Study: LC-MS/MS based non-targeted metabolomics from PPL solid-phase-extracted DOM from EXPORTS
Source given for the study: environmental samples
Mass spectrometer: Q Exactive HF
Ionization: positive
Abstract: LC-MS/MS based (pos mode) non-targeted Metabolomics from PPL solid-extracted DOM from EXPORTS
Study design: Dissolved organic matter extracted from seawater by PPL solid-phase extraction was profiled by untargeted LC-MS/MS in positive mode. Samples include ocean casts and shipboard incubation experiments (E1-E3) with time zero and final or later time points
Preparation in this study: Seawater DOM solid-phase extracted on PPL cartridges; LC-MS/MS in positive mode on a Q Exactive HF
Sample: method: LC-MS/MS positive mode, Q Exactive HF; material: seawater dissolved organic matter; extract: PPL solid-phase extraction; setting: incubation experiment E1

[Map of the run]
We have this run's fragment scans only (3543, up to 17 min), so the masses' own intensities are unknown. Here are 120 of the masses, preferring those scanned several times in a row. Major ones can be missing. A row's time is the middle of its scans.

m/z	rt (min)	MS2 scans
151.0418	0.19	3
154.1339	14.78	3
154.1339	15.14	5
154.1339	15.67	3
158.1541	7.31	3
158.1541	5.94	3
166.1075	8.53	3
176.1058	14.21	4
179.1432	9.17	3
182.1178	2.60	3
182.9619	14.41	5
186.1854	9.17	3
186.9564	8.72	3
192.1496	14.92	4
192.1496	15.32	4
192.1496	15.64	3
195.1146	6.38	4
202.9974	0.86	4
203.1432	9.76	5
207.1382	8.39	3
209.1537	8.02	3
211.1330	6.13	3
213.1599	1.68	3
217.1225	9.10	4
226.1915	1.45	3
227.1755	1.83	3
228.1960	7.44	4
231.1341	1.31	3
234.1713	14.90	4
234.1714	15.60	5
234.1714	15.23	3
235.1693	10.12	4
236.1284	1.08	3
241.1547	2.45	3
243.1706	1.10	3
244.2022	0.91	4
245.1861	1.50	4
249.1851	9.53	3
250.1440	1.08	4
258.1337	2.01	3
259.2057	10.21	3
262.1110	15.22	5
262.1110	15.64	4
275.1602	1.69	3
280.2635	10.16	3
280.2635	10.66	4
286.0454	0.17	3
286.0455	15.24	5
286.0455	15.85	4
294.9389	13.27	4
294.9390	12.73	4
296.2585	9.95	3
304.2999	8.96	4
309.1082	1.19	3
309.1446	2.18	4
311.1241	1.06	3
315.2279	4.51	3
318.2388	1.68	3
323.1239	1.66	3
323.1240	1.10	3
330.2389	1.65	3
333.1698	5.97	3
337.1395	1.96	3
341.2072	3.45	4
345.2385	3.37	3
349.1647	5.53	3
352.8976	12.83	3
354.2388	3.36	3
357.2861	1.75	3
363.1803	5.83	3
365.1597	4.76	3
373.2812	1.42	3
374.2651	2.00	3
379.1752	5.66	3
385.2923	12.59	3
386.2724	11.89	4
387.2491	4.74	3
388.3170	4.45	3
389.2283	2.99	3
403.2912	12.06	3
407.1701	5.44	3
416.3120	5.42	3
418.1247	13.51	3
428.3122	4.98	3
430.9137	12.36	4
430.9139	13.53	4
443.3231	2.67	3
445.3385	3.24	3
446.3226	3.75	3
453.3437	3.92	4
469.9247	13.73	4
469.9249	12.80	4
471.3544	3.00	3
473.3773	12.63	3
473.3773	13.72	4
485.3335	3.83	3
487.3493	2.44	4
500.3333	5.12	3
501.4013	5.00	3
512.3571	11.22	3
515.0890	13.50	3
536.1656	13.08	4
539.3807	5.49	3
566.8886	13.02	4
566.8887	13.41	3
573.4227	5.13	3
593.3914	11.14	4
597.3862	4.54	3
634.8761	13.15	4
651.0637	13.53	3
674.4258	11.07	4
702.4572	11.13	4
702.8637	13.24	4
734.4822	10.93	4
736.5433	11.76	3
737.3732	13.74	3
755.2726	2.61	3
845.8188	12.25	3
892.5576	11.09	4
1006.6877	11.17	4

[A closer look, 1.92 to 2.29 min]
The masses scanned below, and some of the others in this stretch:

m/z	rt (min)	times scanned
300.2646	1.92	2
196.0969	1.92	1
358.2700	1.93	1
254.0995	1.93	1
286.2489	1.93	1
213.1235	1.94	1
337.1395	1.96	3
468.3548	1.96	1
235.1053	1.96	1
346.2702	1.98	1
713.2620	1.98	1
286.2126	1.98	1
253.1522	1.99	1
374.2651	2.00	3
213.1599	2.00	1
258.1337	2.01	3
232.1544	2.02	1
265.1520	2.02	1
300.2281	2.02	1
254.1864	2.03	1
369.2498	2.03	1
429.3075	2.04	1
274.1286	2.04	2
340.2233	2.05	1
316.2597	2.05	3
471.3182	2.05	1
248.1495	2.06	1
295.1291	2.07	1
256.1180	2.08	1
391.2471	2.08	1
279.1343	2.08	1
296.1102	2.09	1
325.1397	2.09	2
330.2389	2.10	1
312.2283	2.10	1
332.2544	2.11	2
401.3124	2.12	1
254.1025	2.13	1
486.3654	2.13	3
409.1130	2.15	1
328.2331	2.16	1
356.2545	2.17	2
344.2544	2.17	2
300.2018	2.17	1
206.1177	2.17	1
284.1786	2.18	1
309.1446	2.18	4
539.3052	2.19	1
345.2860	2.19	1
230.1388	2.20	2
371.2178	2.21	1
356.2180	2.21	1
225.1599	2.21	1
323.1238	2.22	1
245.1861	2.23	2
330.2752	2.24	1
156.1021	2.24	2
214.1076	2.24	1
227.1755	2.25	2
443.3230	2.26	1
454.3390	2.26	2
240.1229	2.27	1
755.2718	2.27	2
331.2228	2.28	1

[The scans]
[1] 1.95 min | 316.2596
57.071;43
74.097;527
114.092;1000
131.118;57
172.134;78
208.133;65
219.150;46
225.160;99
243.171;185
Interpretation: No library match. Formula candidates: C16H34N3O3+, score 0.52. Top candidate: [M+H]+ of C16H33N3O3. Under C16H34N3O3+: fragments: 243.171 C12H23N2O3+, 172.134 C9H18NO2+, 131.118 C6H15N2O+, 114.092 C6H12NO+, 74.097 C4H12N+, 57.071 C4H9+.

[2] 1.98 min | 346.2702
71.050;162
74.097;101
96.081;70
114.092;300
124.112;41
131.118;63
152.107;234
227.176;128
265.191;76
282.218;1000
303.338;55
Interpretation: Tentative composition C17H36N3O4+. Another ion of the same compound would help confirm this. (p = 0.81).
Fragment ions: 71.050: C4H7O+ | 74.097: C4H12N+ | 96.081: C6H10N+ | 114.092: C6H12NO+ | 124.112: C8H14N+ | 131.118: C6H15N2O+ | 152.107: C9H14NO+ | 227.176: C12H23N2O2+ loss of C5H13NO2 | 265.191: C15H25N2O2+ | 282.218: C15H28N3O2+

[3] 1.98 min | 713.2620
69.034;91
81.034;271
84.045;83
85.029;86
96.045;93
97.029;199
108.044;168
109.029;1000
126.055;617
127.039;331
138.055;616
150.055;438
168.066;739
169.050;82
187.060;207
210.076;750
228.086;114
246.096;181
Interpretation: Tentative composition C28H45N2O19+. (p = 0.54).
Fragment ions: 69.034: C4H5O+ | 81.034: C5H5O+ | 84.045: C4H6NO+ | 85.029: C4H5O2+ | 96.045: C5H6NO+ | 97.029: C5H5O2+ | 108.044: C6H6NO+ | 109.029: C6H5O2+ | 126.055: C6H8NO2+ | 127.039: C6H7O3+ | 138.055: C7H8NO2+ | 150.055: C8H8NO2+ | 168.066: C8H10NO3+ | 169.050: C8H9O4+ | 187.060: C8H11O5+ | 210.076: C10H12NO4+

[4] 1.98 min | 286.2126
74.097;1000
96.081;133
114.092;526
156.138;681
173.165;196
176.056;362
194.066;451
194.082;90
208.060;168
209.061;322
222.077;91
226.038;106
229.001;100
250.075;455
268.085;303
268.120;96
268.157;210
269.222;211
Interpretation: Tentative composition C14H28N3O3+.

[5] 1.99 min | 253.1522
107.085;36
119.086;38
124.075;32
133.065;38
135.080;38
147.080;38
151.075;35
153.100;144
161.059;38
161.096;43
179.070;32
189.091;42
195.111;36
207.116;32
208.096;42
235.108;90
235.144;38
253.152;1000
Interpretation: Composition C11H22N2NaO3+; not identified further. Another ion of the same compound would help confirm this. (p = 0.97).
Fragment ions: 107.085: C8H11+ | 119.086: C9H11+ | 124.075: C7H10NO+ | 133.065: C9H9O+ | 147.080: C10H11O+ | 153.100: C6H14N2NaO+ loss of C5H8O2 | 161.096: C11H13O+ | 195.111: C8H16N2NaO2+ loss of C3H6O | 253.152: C11H22N2NaO3+ precursor

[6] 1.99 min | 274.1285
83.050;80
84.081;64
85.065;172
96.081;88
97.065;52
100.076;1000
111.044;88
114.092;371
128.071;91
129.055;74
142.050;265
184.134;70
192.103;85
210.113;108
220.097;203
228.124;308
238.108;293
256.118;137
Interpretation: Ion C12H20NO6+, likely [M+H]+ of C12H19NO6; structure open. (p = 0.86).
Fragment ions: 83.050: C5H7O+ loss of C7H13NO5 | 84.081: C5H10N+ loss of C7H10O6 | 85.065: C5H9O+ loss of C7H11NO5 | 96.081: C6H10N+ loss of C6H10O6 | 97.065: C6H9O+ loss of C6H11NO5 | 100.076: C5H10NO+ loss of C7H10O5 | 111.044: C6H7O2+ loss of C6H13NO4 | 114.092: C6H12NO+ loss of C6H8O5 | 128.071: C6H10NO2+ loss of C6H10O4 | 129.055: C6H9O3+ loss of C6H11NO3 | 142.050: C6H8NO3+ loss of C6H12O3 | 184.134: C10H18NO2+ loss of C2H2O4 | 192.103: C11H14NO2+ | 210.113: C11H16NO3+ loss of CH2O2 + H2O | 220.097: C12H14NO3+ loss of 3 H2O | 228.124: C11H18NO4+ loss of CH2O2 | 238.108: C12H16NO4+ loss of 2 H2O | 256.118: C12H18NO5+ loss of H2O

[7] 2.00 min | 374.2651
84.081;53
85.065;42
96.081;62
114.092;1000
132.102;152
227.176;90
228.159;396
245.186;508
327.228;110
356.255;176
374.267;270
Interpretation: Ion C18H36N3O5+, likely [M+H]+ of C18H35N3O5; structure open. (p = 0.99).
Fragment ions: 84.081: C5H10N+ | 85.065: C5H9O+ | 96.081: C6H10N+ | 114.092: C6H12NO+ | 132.102: C6H14NO2+ | 227.176: C12H23N2O2+ loss of C6H13NO3 | 228.159: C12H22NO3+ loss of C6H14N2O2 | 245.186: C12H25N2O3+ loss of C6H11NO2 | 374.267: C18H36N3O5+ precursor

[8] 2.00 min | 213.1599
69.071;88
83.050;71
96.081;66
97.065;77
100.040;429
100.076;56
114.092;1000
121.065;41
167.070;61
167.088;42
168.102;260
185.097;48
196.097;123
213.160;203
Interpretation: Composition C11H21N2O2+; not identified further. (p = 0.93).
Fragment ions: 69.071: C5H9+ loss of C6H12N2O2 | 83.050: C5H7O+ loss of C6H14N2O | 96.081: C6H10N+ loss of C5H11NO2 | 97.065: C6H9O+ loss of C5H12N2O | 100.040: C4H6NO2+ loss of C7H15N | 100.076: C5H10NO+ loss of C6H11NO | 114.092: C6H12NO+ loss of C5H9NO | 121.065: C8H9O+ | 168.102: C9H14NO2+ loss of C2H7N | 213.160: C11H21N2O2+ precursor

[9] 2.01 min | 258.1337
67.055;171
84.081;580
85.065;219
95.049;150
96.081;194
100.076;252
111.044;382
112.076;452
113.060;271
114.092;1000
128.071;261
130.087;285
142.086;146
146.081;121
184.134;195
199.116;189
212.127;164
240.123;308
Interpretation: Composition C12H20NO5+; not identified further. (p = 1.00).
Fragment ions: 67.055: C5H7+ loss of C7H13NO5 | 84.081: C5H10N+ loss of C7H10O5 | 85.065: C5H9O+ loss of C7H11NO4 | 95.049: C6H7O+ loss of C6H13NO4 | 96.081: C6H10N+ loss of C6H10O5 | 100.076: C5H10NO+ loss of C7H10O4 | 111.044: C6H7O2+ loss of C6H13NO3 | 112.076: C6H10NO+ loss of C6H10O4 | 113.060: C6H9O2+ loss of C6H11NO3 | 114.092: C6H12NO+ loss of C6H8O4 | 128.071: C6H10NO2+ loss of C6H10O3 | 130.087: C6H12NO2+ loss of C6H8O3 | 142.086: C7H12NO2+ loss of C5H8O3 | 146.081: C6H12NO3+ loss of C6H8O2 | 184.134: C10H18NO2+ loss of C2H2O3

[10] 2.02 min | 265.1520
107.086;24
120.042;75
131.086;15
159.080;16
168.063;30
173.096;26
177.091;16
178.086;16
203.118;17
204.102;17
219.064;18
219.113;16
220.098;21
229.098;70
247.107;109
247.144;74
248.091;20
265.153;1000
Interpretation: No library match. No formula scored well. Low-mass fragments fit 107.086 C8H11+.

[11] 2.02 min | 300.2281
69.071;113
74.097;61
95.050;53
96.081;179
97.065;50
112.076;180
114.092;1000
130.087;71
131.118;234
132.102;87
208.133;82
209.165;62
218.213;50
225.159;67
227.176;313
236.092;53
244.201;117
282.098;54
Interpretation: Tentative composition C15H30N3O3+. Another ion of the same compound would help confirm this. (p = 0.89).
Fragment ions: 69.071: C5H9+ | 74.097: C4H12N+ | 95.050: C6H7O+ | 96.081: C6H10N+ | 97.065: C6H9O+ | 112.076: C6H10NO+ loss of C9H20N2O2 | 114.092: C6H12NO+ loss of C9H18N2O2 | 130.087: C6H12NO2+ loss of C9H18N2O | 131.118: C6H15N2O+ loss of C9H15NO2 | 132.102: C6H14NO2+ loss of C9H16N2O | 209.165: C12H21N2O+ loss of C3H9NO2 | 218.213: C12H28NO2+ loss of C3H2N2O | 227.176: C12H23N2O2+ loss of C3H7NO

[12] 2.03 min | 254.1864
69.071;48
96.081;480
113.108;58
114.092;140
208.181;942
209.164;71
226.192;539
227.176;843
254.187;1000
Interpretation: Composition C13H24N3O2+; not identified further. (p = 0.95).
Fragment ions: 69.071: C5H9+ loss of C8H15N3O2 | 96.081: C6H10N+ loss of C7H14N2O2 | 113.108: C6H13N2+ loss of C7H11NO2 | 114.092: C6H12NO+ loss of C7H12N2O | 208.181: C12H22N3+ loss of CH2O2 | 226.192: C12H24N3O+ loss of CO | 227.176: C12H23N2O2+ loss of HCN | 254.187: C13H24N3O2+ precursor

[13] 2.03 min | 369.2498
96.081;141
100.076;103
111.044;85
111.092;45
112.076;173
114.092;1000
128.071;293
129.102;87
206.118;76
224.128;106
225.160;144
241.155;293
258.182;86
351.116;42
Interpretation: Ion C18H33N4O4+, likely [M+H]+ of C18H32N4O4; structure open. (p = 0.77).
Fragment ions: 96.081: C6H10N+ | 100.076: C5H10NO+ | 111.044: C6H7O2+ | 111.092: C6H11N2+ | 112.076: C6H10NO+ | 114.092: C6H12NO+ | 128.071: C6H10NO2+ | 129.102: C6H13N2O+ | 206.118: C12H16NO2+ loss of C6H17N3O2 | 224.128: C12H18NO3+ loss of C6H15N3O | 225.160: C12H21N2O2+ loss of C6H12N2O2 | 241.155: C12H21N2O3+ loss of C6H12N2O | 258.182: C12H24N3O3+ loss of C6H9NO

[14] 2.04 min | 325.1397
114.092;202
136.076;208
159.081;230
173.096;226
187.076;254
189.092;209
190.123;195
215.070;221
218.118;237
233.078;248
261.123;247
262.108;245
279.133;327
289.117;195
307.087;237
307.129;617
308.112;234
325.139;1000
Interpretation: Tentative composition C15H21N2O6+. (p = 0.88).
Fragment ions: 114.092: C6H12NO+ | 136.076: C8H10NO+ loss of C7H11NO5 | 159.081: C11H11O+ loss of C4H10N2O5 | 173.096: C12H13O+ loss of C3H8N2O5 | 187.076: C12H11O2+ loss of C3H10N2O4 | 189.092: C12H13O2+ loss of C3H8N2O4 | 190.123: C12H16NO+ loss of C3H5NO5 | 215.070: C13H11O3+ | 218.118: C13H16NO2+ loss of C2H5NO4 | 233.078: C8H13N2O6+ loss of C7H8 | 262.108: C14H16NO4+ loss of CH5NO2 | 307.129: C15H19N2O5+ loss of H2O | 325.139: C15H21N2O6+ precursor

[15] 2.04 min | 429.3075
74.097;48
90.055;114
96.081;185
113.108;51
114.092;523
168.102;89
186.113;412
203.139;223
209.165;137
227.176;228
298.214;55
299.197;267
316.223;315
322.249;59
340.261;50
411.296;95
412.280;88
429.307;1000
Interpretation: Ion C21H41N4O5+, likely [M+H]+ of C21H40N4O5; structure open. (p = 0.98). Likely class: Carboxylic acids and derivatives.
Chance of each structure for C21H40N4O5 [M+H]+: 0.17 NCCCCCC(=O)NCCCCCC(=O)NCCCCCC(=O)NCCC(=O)O (in silico) | 0.83 none of these
Fragment ions: 74.097: C4H12N+ | 90.055: C3H8NO2+ | 96.081: C6H10N+ | 113.108: C6H13N2+ | 114.092: C6H12NO+ | 168.102: C9H14NO2+ | 186.113: C9H16NO3+ | 203.139: C9H19N2O3+ | 209.165: C12H21N2O+ | 227.176: C12H23N2O2+ | 298.214: C15H28N3O3+ loss of C6H13NO2 | 299.197: C15H27N2O4+ loss of C6H14N2O | 322.249: C18H32N3O2+ loss of C3H9NO3 | 340.261: C18H34N3O3+ loss of C3H7NO2 | 429.307: C21H41N4O5+ precursor

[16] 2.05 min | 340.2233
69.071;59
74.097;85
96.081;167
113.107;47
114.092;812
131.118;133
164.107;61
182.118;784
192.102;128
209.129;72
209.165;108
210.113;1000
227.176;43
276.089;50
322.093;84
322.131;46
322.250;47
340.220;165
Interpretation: Ion C17H30N3O4+, likely [M+H]+ of C17H29N3O4; structure open. (p = 0.85).
Fragment ions: 69.071: C5H9+ | 74.097: C4H12N+ | 96.081: C6H10N+ | 113.107: C6H13N2+ | 114.092: C6H12NO+ | 131.118: C6H15N2O+ | 164.107: C10H14NO+ loss of C7H16N2O3 | 182.118: C10H16NO2+ loss of C7H14N2O2 | 192.102: C11H14NO2+ loss of C6H16N2O2 | 209.129: C11H17N2O2+ loss of C6H13NO2 | 209.165: C12H21N2O+ loss of C5H9NO3 | 210.113: C11H16NO3+ loss of C6H14N2O | 227.176: C12H23N2O2+ loss of C5H7NO2

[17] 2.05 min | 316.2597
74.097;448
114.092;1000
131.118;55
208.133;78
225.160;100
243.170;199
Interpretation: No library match. Formula candidates: C16H34N3O3+, score 0.81. Top candidate: [M+H]+ of C16H33N3O3. Under C16H34N3O3+: assigned ions: 243.170 C12H23N2O3+, 131.118 C6H15N2O+, 114.092 C6H12NO+, 74.097 C4H12N+.

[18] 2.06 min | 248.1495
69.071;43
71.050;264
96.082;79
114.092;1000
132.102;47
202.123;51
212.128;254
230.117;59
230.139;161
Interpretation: Ion C11H22NO5+, likely [M+H]+ of C11H21NO5; structure open. (p = 0.91).
Fragment ions: 69.071: C5H9+ loss of C6H13NO5 | 71.050: C4H7O+ loss of C7H15NO4 | 96.082: C6H10N+ loss of C5H12O5 | 114.092: C6H12NO+ loss of C5H10O4 | 132.102: C6H14NO2+ loss of C5H8O3 | 212.128: C11H18NO3+ loss of 2 H2O | 230.139: C11H20NO4+ loss of H2O

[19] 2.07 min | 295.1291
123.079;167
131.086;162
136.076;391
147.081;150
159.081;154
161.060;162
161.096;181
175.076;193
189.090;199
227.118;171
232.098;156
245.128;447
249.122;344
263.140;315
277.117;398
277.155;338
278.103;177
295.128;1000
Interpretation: Composition C14H19N2O5+; not identified further. A better scan would help confirm this. (p = 0.98).
Fragment ions: 131.086: C10H11+ loss of C4H8N2O5 | 136.076: C8H10NO+ loss of C6H9NO4 | 147.081: C10H11O+ loss of C4H8N2O4 | 159.081: C11H11O+ loss of C3H8N2O4 | 161.060: C10H9O2+ loss of C4H10N2O3 | 161.096: C11H13O+ loss of C3H6N2O4 | 175.076: C11H11O2+ loss of C3H8N2O3 | 232.098: C13H14NO3+ loss of CH5NO2 | 278.103: C14H16NO5+ loss of NH3 | 295.128: C14H19N2O5+ precursor

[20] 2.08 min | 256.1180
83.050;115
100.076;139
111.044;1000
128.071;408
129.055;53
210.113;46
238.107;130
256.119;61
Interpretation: Elutes with scan 6, and the two masses fit one molecule, C12H19NO6, as [M+H]+ there and [M+H-H2O]+ here. So this ion is probably C12H18NO5+.
Fragment ions: 83.050: C5H7O+ loss of C7H11NO4 | 100.076: C5H10NO+ loss of C7H8O4 | 111.044: C6H7O2+ loss of C6H11NO3 | 128.071: C6H10NO2+ loss of C6H8O3 | 129.055: C6H9O3+ loss of C6H9NO2 | 210.113: C11H16NO3+ loss of CH2O2 | 238.107: C12H16NO4+ loss of H2O | 256.119: C12H18NO5+ precursor

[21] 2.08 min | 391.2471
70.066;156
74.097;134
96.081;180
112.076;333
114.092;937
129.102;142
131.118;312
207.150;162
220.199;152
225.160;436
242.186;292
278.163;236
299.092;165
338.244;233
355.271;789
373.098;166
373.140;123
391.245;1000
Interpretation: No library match. No formula scored well. Losses from the precursor: HCl to 355.271. Low-mass fragments fit 131.118 C6H15N2O+, 114.092 C6H12NO+, 112.076 C6H10NO+, 96.081 C6H10N+, 74.097 C4H12N+, 70.066 C4H8N+. Possible markers: 70.066 (proline immonium).

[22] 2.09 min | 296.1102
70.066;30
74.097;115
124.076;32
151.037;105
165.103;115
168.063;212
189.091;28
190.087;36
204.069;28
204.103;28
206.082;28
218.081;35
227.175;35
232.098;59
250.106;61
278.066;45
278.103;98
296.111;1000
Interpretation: Comes out with scan 6, and together they fit one molecule, C12H19NO6, as [M+H]+ there and [M+Na]+ here. That would make the ion C12H19NNaO6+.
Fragment ions: 70.066: C4H8N+ | 74.097: C4H12N+ | 124.076: C7H10NO+ loss of C5H9NaO5 | 151.037: C6H8NaO3+ loss of C6H11NO3 | 168.063: C6H11NNaO3+ loss of C6H8O3 | 190.087: C11H12NO2+ | 204.103: C12H14NO2+ | 206.082: C11H12NO3+ | 250.106: C11H17NNaO4+ loss of CH2O2 | 296.111: C12H19NNaO6+ precursor

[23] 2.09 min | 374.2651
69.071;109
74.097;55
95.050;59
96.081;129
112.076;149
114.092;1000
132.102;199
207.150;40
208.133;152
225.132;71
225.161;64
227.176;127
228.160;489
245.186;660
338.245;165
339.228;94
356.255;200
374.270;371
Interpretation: Ion C18H36N3O5+, likely [M+H]+ of C18H35N3O5; structure open. (p = 0.97).
Fragment ions: 69.071: C5H9+ | 74.097: C4H12N+ | 95.050: C6H7O+ | 96.081: C6H10N+ | 112.076: C6H10NO+ | 114.092: C6H12NO+ | 132.102: C6H14NO2+ | 225.161: C12H21N2O2+ loss of C6H15NO3 | 227.176: C12H23N2O2+ loss of C6H13NO3 | 228.160: C12H22NO3+ loss of C6H14N2O2 | 245.186: C12H25N2O3+ loss of C6H11NO2 | 338.245: C18H32N3O3+ loss of 2 H2O | 356.255: C18H34N3O4+ loss of H2O | 374.270: C18H36N3O5+ precursor

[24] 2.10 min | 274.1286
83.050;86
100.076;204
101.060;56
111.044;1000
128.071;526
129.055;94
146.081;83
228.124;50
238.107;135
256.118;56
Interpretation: Ion C12H20NO6+, likely [M+H]+ of C12H19NO6; structure open. (p = 0.96).
Fragment ions: 83.050: C5H7O+ loss of C7H13NO5 | 100.076: C5H10NO+ loss of C7H10O5 | 101.060: C5H9O2+ loss of C7H11NO4 | 111.044: C6H7O2+ loss of C6H13NO4 | 128.071: C6H10NO2+ loss of C6H10O4 | 129.055: C6H9O3+ loss of C6H11NO3 | 146.081: C6H12NO3+ loss of C6H8O3 | 228.124: C11H18NO4+ loss of CH2O2 | 238.107: C12H16NO4+ loss of 2 H2O | 256.118: C12H18NO5+ loss of H2O

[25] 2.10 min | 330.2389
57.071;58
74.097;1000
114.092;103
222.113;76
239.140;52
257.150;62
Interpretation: Composition C16H32N3O4+; not identified further. (p = 0.94). Likely class: Carboxylic acids and derivatives.
Fragment ions: 57.071: C4H9+ | 74.097: C4H12N+ | 114.092: C6H12NO+ | 257.150: C12H21N2O4+ loss of C4H11N

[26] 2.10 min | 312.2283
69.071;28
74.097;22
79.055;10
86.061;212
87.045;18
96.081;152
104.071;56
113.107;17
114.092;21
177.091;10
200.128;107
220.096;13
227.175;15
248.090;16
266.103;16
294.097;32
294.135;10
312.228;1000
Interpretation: Composition C16H30N3O3+; not identified further. (p = 0.94).
Fragment ions: 69.071: C5H9+ | 74.097: C4H12N+ | 79.055: C6H7+ | 86.061: C4H8NO+ | 87.045: C4H7O2+ | 96.081: C6H10N+ | 104.071: C4H10NO2+ | 113.107: C6H13N2+ loss of C10H17NO3 | 114.092: C6H12NO+ loss of C10H18N2O2 | 200.128: C10H18NO3+ loss of C6H12N2 | 312.228: C16H30N3O3+ precursor

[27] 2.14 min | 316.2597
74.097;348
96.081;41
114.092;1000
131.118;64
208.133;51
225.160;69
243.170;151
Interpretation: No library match. Formula candidates: C16H34N3O3+, score 0.56. Top candidate: [M+H]+ of C16H33N3O3. Under C16H34N3O3+: fragments: 243.170 C12H23N2O3+, 131.118 C6H15N2O+, 114.092 C6H12NO+, 96.081 C6H10N+, 74.097 C4H12N+.

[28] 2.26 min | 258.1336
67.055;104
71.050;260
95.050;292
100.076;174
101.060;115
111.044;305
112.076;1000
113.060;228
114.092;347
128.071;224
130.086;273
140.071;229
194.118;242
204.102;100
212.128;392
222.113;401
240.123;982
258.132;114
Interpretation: Composition C12H20NO5+; not identified further. (p = 1.00).
Fragment ions: 67.055: C5H7+ loss of C7H13NO5 | 71.050: C4H7O+ loss of C8H13NO4 | 95.050: C6H7O+ loss of C6H13NO4 | 100.076: C5H10NO+ loss of C7H10O4 | 101.060: C5H9O2+ loss of C7H11NO3 | 111.044: C6H7O2+ loss of C6H13NO3 | 112.076: C6H10NO+ loss of C6H10O4 | 113.060: C6H9O2+ loss of C6H11NO3 | 114.092: C6H12NO+ loss of C6H8O4 | 128.071: C6H10NO2+ loss of C6H10O3 | 130.086: C6H12NO2+ loss of C6H8O3 | 140.071: C7H10NO2+ loss of C5H10O3 | 194.118: C11H16NO2+ loss of CH2O2 + H2O | 204.102: C12H14NO2+ loss of 3 H2O | 212.128: C11H18NO3+ loss of CH2O2 | 222.113: C12H16NO3+ loss of 2 H2O | 240.123: C12H18NO4+ loss of H2O | 258.132: C12H20NO5+ precursor

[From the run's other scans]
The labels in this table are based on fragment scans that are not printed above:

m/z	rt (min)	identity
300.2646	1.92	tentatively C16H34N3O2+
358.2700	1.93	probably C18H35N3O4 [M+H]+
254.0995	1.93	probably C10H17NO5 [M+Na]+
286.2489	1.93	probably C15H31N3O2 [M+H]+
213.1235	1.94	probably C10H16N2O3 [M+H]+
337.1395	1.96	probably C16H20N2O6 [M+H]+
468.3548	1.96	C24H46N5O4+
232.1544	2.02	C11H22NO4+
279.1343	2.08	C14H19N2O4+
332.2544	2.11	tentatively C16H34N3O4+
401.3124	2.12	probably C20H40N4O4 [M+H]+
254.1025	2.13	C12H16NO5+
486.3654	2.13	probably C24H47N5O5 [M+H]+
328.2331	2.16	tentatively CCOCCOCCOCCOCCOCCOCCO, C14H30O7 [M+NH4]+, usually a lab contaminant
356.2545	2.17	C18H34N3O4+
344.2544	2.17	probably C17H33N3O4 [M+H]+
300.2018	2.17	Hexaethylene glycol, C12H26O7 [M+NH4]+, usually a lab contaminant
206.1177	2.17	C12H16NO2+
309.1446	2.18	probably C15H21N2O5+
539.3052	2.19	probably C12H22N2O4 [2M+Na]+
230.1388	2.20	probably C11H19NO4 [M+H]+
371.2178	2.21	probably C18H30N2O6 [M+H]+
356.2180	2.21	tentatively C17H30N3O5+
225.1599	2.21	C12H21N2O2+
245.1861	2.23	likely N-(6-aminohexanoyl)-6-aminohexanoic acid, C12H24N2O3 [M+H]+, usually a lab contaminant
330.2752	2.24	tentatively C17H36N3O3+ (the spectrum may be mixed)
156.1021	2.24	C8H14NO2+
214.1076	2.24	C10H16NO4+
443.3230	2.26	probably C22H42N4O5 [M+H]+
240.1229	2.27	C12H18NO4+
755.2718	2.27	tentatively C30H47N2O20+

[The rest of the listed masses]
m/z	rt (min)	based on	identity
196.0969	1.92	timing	probably [M+H-NH3]+ of the molecule that gives 213.1235 (C10H16N2O3)
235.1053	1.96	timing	probably [M+Na]+ of the molecule that gives 213.1235 (C10H16N2O3)
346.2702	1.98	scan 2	tentatively C17H36N3O4+
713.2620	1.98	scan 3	tentatively C28H45N2O19+
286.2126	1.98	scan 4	tentatively C14H28N3O3+
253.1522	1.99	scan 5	probably C11H22N2NaO3+
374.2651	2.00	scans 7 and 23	probably C18H35N3O5 [M+H]+
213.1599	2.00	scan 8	C11H21N2O2+
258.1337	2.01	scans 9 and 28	C12H20NO5+
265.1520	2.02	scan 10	no label
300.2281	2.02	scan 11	tentatively C15H30N3O3+
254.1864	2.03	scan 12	C13H24N3O2+
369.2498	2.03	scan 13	probably C18H32N4O4 [M+H]+
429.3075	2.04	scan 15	probably C21H40N4O5 [M+H]+
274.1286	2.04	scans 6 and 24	probably C12H19NO6 [M+H]+
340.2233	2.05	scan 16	probably C17H29N3O4 [M+H]+
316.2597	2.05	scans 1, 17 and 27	no label
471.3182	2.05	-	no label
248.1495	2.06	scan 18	probably C11H21NO5 [M+H]+
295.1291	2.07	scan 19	probably C14H19N2O5+
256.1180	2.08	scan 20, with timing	probably [M+H-H2O]+ of the molecule that gives 274.1286 (C12H19NO6)
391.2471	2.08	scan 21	no label
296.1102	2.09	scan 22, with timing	probably [M+Na]+ of the molecule that gives 274.1286 (C12H19NO6)
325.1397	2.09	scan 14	tentatively C15H21N2O6+
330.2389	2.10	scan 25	C16H32N3O4+
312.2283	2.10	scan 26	C16H30N3O3+
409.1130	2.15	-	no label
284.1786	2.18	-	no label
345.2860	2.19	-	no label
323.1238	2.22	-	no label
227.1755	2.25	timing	probably [M+H-H2O]+ of the molecule that gives 245.1861 (likely N-(6-aminohexanoyl)-6-aminohexanoic acid), usually a lab contaminant
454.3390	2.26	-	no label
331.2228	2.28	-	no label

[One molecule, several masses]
- At 1.94 min, 3 masses probably come from one molecule, C10H16N2O3: 213.1235 [M+H]+, 235.1053 [M+Na]+ and 196.0969 [M+H-NH3]+.
- At 2.04 min, 3 masses probably come from one molecule, C12H19NO6: 274.1286 [M+H]+, 296.1102 [M+Na]+ and 256.1180 [M+H-H2O]+.
- At 2.23 min, 2 masses probably come from one molecule, likely N-(6-aminohexanoyl)-6-aminohexanoic acid (C12H24N2O3), usually a lab contaminant: 245.1861 [M+H]+ and 227.1755 [M+H-H2O]+.